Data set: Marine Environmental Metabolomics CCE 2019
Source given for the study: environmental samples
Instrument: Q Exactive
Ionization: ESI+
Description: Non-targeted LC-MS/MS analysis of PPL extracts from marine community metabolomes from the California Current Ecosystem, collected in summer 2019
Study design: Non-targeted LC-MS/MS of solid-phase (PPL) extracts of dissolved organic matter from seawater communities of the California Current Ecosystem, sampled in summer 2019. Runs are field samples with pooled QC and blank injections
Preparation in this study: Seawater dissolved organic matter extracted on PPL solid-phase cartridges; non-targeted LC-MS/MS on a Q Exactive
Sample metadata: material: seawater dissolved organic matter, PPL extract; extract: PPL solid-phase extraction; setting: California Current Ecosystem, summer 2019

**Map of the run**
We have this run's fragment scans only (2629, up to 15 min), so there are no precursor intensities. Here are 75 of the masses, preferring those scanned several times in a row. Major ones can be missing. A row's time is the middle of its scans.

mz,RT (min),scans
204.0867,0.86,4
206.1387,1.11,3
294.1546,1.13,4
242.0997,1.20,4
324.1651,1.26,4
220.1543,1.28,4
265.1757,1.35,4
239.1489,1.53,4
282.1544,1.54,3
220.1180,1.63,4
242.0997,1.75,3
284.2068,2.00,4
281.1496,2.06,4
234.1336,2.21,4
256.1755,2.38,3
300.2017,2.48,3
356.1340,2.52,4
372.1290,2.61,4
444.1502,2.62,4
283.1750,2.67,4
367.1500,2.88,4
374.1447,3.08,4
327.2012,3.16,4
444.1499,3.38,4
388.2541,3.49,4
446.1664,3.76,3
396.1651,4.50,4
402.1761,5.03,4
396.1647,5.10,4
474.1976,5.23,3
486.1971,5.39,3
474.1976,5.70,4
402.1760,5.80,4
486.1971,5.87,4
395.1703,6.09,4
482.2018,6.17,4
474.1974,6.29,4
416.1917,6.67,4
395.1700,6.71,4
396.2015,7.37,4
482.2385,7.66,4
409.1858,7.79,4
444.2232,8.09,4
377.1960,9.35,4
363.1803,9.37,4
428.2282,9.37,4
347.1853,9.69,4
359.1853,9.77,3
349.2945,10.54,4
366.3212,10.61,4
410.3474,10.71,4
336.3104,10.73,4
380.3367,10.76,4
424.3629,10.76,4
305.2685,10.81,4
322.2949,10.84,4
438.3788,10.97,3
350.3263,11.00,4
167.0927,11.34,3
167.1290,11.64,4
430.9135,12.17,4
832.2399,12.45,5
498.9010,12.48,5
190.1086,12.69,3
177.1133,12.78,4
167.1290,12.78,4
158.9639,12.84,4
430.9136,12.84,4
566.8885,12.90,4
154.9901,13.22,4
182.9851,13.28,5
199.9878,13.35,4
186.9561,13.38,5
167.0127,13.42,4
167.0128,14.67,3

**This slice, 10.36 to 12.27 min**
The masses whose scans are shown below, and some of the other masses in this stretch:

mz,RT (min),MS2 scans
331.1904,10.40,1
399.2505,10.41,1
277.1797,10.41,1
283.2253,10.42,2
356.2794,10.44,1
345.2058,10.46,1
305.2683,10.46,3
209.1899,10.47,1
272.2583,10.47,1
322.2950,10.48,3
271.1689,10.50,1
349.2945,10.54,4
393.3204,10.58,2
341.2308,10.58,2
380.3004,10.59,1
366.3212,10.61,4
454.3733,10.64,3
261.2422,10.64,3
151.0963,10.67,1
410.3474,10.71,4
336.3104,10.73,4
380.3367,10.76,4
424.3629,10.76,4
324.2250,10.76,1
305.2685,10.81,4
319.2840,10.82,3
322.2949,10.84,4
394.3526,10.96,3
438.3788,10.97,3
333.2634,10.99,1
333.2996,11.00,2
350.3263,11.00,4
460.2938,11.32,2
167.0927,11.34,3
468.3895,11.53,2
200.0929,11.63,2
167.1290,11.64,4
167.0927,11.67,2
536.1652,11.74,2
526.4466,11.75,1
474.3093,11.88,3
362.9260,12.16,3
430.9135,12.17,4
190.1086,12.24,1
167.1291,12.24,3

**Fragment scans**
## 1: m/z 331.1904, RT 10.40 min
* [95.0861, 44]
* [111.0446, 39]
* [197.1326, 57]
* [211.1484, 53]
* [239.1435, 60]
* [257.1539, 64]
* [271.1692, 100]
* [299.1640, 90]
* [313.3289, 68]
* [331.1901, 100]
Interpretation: The ion is C20H27O4+. (p = 1.00).
Assigned peaks: 95.0861 C7H11+; 111.0446 C6H7O2+; 197.1326 C15H17+; 211.1484 C16H19+; 239.1435 C17H19O+; 257.1539 C17H21O2+; 271.1692 C18H23O2+; 331.1901 C20H27O4+ precursor

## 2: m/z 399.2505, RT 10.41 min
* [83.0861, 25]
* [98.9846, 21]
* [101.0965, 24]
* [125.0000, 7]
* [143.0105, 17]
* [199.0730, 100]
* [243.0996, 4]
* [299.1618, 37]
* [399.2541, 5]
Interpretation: C18H39O7P, seen as [M+H]+. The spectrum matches Tri(butoxyethyl)phosphate, CCCCOCCOP(=O)(OCCOCCCC)OCCOCCCC (MSI level 2). Compound class: Organic acids and derivatives / Organic phosphoric acids and derivatives.
Assigned peaks: 83.0861 C6H11+; 98.9846 H4O4P+; 101.0965 C6H13O+ (piece *CCOCCCC); 125.0000 C2H6O4P+; 143.0105 C2H8O5P+; 199.0730 C6H16O5P+; 243.0996 C8H20O6P+; 299.1618 C12H28O6P+ (piece *OP(=O)(OCCOCCCC)OCCOCCCC); 399.2541 C18H40O7P+ precursor

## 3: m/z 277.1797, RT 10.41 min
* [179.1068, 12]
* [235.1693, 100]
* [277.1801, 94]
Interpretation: The ion is C17H25O3+. (p = 0.99).
Assigned peaks: 179.1068 C11H15O2+; 235.1693 C15H23O2+; 277.1801 C17H25O3+ precursor

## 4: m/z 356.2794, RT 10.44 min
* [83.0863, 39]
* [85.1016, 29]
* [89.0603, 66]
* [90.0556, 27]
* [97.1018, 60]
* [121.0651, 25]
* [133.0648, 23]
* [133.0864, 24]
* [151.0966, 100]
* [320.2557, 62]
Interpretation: The ion is C20H38NO4+. (p = 0.99).
Assigned peaks: 83.0863 C6H11+; 85.1016 C6H13+; 90.0556 C3H8NO2+; 97.1018 C7H13+; 121.0651 C8H9O+; 133.0648 C9H9O+; 151.0966 C6H15O4+

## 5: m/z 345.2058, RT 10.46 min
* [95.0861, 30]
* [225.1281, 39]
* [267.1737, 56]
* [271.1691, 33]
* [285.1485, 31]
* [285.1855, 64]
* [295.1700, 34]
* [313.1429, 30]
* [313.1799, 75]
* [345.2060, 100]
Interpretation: The ion is C21H29O4+. (p = 1.00).
Assigned peaks: 95.0861 C7H11+; 225.1281 C16H17O+; 285.1485 C18H21O3+; 285.1855 C19H25O2+; 295.1700 C20H23O2+; 313.1799 C20H25O3+; 345.2060 C21H29O4+ precursor

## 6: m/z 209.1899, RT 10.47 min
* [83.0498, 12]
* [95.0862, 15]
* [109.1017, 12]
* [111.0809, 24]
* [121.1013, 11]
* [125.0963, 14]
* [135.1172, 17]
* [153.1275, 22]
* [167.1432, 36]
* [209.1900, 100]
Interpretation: The ion is C14H25O+. (p = 1.00).
Assigned peaks: 83.0498 C5H7O+; 95.0862 C7H11+; 109.1017 C8H13+; 111.0809 C7H11O+; 121.1013 C9H13+; 125.0963 C8H13O+; 135.1172 C10H15+; 153.1275 C10H17O+; 167.1432 C11H19O+; 209.1900 C14H25O+ precursor

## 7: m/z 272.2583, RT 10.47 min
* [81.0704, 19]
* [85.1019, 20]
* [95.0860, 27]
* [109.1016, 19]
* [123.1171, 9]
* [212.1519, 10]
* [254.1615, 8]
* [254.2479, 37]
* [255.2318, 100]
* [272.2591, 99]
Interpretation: [M+H]+ of C16H33NO2. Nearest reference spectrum Myristoyl Ethanolamide, CCCCCCCCCCCCCC(=O)NCCO; the fit is partial, so an isomer is as likely. Lipid shorthand: NAE 14:0. The spectrum does not place double bonds or branches. Compound class: Organic nitrogen compounds > Organonitrogen compounds.
Assigned peaks: 81.0704 C6H9+; 85.1019 C6H13+; 95.0860 C7H11+; 109.1016 C8H13+; 123.1171 C9H15+; 254.2479 C16H32NO+; 255.2318 C16H31O2+; 272.2591 C16H34NO2+ precursor

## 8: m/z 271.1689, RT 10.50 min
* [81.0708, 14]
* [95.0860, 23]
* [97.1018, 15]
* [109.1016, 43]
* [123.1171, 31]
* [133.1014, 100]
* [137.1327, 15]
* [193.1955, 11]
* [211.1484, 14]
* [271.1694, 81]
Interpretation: The ion is C18H23O2+. (p = 1.00).
Assigned peaks: 81.0708 C6H9+; 95.0860 C7H11+; 97.1018 C7H13+; 109.1016 C8H13+; 123.1171 C9H15+; 133.1014 C10H13+; 137.1327 C10H17+; 211.1484 C16H19+; 271.1694 C18H23O2+ precursor

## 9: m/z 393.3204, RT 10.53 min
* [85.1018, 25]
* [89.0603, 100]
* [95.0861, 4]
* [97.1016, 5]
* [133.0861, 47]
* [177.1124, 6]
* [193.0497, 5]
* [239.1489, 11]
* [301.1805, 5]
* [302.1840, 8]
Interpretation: Likely formula C21H44O6 ([M+H]+, ion C21H45O6+). (p = 0.95). Class: Organooxygen compounds.
Assigned peaks: 85.1018 C6H13+; 95.0861 C7H11+; 97.1016 C7H13+; 239.1489 C10H23O6+
Structure candidates for C21H44O6 [M+H]+, most likely first: 2-[2-[2-[2-(2-undecoxyethoxy)ethoxy]ethoxy]ethoxy]ethanol, CCCCCCCCCCCOCCOCCOCCOCCOCCO, p=0.51; CCCCCCCCC(C)COCCOCCOCCOCCOCCO, p=0.04; CCCCCCCC(C)CCOCCOCCOCCOCCOCCO, p=0.03; CCCCCCC(C)CCCOCCOCCOCCOCCOCCO, p=0.03; other, p=0.39

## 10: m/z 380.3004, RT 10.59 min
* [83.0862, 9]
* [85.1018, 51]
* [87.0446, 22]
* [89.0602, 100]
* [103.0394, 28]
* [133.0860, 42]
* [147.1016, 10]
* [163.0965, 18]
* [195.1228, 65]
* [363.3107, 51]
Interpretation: Likely formula C19H38O6 ([M+NH4]+, ion C19H42NO6+). (p = 0.96). Class: Carboxylic acids and derivatives.
Assigned peaks: 83.0862 C6H11+; 85.1018 C6H13+; 87.0446 C4H7O2+; 89.0602 C4H9O2+; 103.0394 C4H7O3+; 133.0860 C6H13O3+; 147.1016 C7H15O3+; 163.0965 C7H15O4+; 195.1228 C8H19O5+
Structure candidates for C19H38O6 [M+NH4]+, most likely first: 2-[2-[2-(2-undecoxyethoxy)ethoxy]ethoxy]acetic acid, CCCCCCCCCCCOCCOCCOCCOCC(=O)O, p=0.11; other, p=0.89

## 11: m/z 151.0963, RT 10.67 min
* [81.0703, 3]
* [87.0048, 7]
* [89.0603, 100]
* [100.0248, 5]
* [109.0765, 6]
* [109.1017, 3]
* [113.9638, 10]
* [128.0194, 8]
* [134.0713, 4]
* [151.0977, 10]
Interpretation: The ion is C6H15O4+. (p = 1.00). Class: Organooxygen compounds. Possibly formed in the source.
Assigned peaks: 89.0603 C4H9O2+; 151.0977 C6H15O4+ precursor

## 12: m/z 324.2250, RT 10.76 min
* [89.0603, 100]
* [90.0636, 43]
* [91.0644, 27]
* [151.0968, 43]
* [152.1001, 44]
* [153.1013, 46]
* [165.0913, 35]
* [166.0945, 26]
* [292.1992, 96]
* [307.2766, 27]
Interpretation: Neutral losses: CH4O to 292.1992. Small ions: 89.0603 C4H9O2+. Often a marker: 89.0603 (polyethylene glycol unit); isomers are possible.

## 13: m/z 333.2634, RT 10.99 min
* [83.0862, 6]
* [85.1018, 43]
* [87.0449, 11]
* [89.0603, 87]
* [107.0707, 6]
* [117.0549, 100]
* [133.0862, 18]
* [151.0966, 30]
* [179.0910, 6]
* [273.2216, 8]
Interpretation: Likely formula C18H36O5 ([M+H]+, ion C18H37O5+). (p = 0.96).
Assigned peaks: 83.0862 C6H11+; 85.1018 C6H13+; 87.0449 C4H7O2+; 107.0707 C4H11O3+; 117.0549 C5H9O3+; 151.0966 C6H15O4+

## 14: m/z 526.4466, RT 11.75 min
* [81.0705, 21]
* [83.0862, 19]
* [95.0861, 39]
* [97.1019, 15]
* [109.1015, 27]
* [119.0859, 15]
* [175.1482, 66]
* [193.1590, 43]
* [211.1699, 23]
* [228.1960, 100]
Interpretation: Formula only (level 4): ion C31H60NO5+; adduct uncertain.
Assigned peaks: 81.0705 C6H9+; 83.0862 C6H11+; 95.0861 C7H11+; 97.1019 C7H13+; 109.1015 C8H13+; 119.0859 C9H11+; 175.1482 C13H19+; 193.1590 C13H21O+; 211.1699 C13H23O2+; 228.1960 C13H26NO2+

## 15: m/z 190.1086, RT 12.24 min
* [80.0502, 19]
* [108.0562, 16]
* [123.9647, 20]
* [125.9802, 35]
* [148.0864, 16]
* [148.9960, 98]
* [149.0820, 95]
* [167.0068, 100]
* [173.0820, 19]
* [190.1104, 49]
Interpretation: The ion is C9H12N5+. A better scan would help confirm this. Some main peaks are unassigned, so the spectrum may be mixed.

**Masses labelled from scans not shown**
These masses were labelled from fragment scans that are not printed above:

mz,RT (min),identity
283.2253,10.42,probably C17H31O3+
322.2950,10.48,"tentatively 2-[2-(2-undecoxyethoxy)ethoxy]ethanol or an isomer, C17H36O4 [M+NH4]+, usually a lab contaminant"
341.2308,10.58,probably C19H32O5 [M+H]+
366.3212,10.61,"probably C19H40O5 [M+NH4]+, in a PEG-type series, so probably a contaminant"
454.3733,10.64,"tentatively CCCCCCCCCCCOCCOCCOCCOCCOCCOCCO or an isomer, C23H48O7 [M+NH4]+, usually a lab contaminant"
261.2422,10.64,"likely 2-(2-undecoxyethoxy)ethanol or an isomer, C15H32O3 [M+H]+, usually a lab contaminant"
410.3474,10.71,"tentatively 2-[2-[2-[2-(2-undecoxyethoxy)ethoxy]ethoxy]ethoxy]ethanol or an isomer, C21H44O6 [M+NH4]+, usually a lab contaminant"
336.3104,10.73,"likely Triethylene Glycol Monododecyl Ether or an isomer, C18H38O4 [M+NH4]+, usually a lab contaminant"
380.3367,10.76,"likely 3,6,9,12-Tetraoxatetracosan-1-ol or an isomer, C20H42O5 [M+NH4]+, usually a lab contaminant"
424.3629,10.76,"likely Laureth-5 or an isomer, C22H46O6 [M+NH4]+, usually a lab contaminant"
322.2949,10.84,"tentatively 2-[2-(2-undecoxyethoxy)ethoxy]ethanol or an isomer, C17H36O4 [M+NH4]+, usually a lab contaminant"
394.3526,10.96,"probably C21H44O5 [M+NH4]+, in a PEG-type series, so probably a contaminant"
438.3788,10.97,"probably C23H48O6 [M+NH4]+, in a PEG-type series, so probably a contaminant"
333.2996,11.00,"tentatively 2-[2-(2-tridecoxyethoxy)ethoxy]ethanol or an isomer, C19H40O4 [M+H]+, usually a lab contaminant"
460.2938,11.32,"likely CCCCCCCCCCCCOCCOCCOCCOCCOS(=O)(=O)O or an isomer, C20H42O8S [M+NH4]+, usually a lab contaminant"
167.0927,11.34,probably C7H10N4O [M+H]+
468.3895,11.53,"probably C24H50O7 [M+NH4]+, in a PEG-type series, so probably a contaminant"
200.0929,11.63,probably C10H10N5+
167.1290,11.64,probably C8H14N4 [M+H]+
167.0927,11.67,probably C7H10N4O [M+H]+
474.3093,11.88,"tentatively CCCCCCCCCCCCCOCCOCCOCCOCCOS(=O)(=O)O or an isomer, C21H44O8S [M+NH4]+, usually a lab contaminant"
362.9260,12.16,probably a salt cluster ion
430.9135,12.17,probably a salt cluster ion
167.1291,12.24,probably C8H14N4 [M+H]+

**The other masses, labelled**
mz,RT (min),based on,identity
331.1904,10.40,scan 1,C20H27O4+
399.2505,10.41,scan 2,"putatively Tri(butoxyethyl)phosphate, C18H39O7P [M+H]+, usually a lab contaminant"
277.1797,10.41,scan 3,C17H25O3+
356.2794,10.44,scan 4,C20H38NO4+
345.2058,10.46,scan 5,C21H29O4+
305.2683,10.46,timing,"probably [M+H]+ of the molecule that gives 322.2950 (tentatively 2-[2-(2-undecoxyethoxy)ethoxy]ethanol or an isomer), usually a lab contaminant"
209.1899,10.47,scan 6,C14H25O+
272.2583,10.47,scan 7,"tentatively Myristoyl Ethanolamide or an isomer, C16H33NO2 [M+H]+"
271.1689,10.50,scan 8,C18H23O2+
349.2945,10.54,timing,"probably [M+H]+ of the molecule that gives 366.3212 (C19H40O5), in a PEG-type series, so probably a contaminant"
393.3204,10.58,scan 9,"probably C21H44O6 [M+H]+, in a PEG-type series, so probably a contaminant"
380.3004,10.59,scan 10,probably C19H38O6 [M+NH4]+
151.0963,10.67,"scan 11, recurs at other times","C6H15O4+ (perhaps background, or a peak's tail)"
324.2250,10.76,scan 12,unlabelled
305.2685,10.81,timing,"probably [M+H]+ of the molecule that gives 322.2949 (tentatively 2-[2-(2-undecoxyethoxy)ethoxy]ethanol or an isomer), usually a lab contaminant"
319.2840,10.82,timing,"probably [M+H]+ of the molecule that gives 336.3104 (likely Triethylene Glycol Monododecyl Ether or an isomer), usually a lab contaminant"
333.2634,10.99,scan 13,probably C18H36O5 [M+H]+
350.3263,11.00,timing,"probably [M+NH4]+ of the molecule that gives 333.2996 (tentatively 2-[2-(2-tridecoxyethoxy)ethoxy]ethanol or an isomer), usually a lab contaminant"
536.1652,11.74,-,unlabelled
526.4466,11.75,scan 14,C31H60NO5+
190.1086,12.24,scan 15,probably C9H12N5+ (the spectrum may be mixed)

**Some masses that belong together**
- At 10.48 min, 2 masses probably come from one molecule, tentatively 2-[2-(2-undecoxyethoxy)ethoxy]ethanol or an isomer (C17H36O4), usually a lab contaminant: 322.2950 [M+NH4]+ and 305.2683 [M+H]+.
- At 10.61 min, 2 masses probably come from one molecule, C19H40O5, in a PEG-type series, so probably a contaminant: 366.3212 [M+NH4]+ and 349.2945 [M+H]+.
- At 10.73 min, 2 masses probably come from one molecule, likely Triethylene Glycol Monododecyl Ether or an isomer (C18H38O4), usually a lab contaminant: 336.3104 [M+NH4]+ and 319.2840 [M+H]+.
- At 10.84 min, 2 masses probably come from one molecule, tentatively 2-[2-(2-undecoxyethoxy)ethoxy]ethanol or an isomer (C17H36O4), usually a lab contaminant: 322.2949 [M+NH4]+ and 305.2685 [M+H]+.
- At 11.00 min, 2 masses probably come from one molecule, tentatively 2-[2-(2-tridecoxyethoxy)ethoxy]ethanol or an isomer (C19H40O4), usually a lab contaminant: 333.2996 [M+H]+ and 350.3263 [M+NH4]+.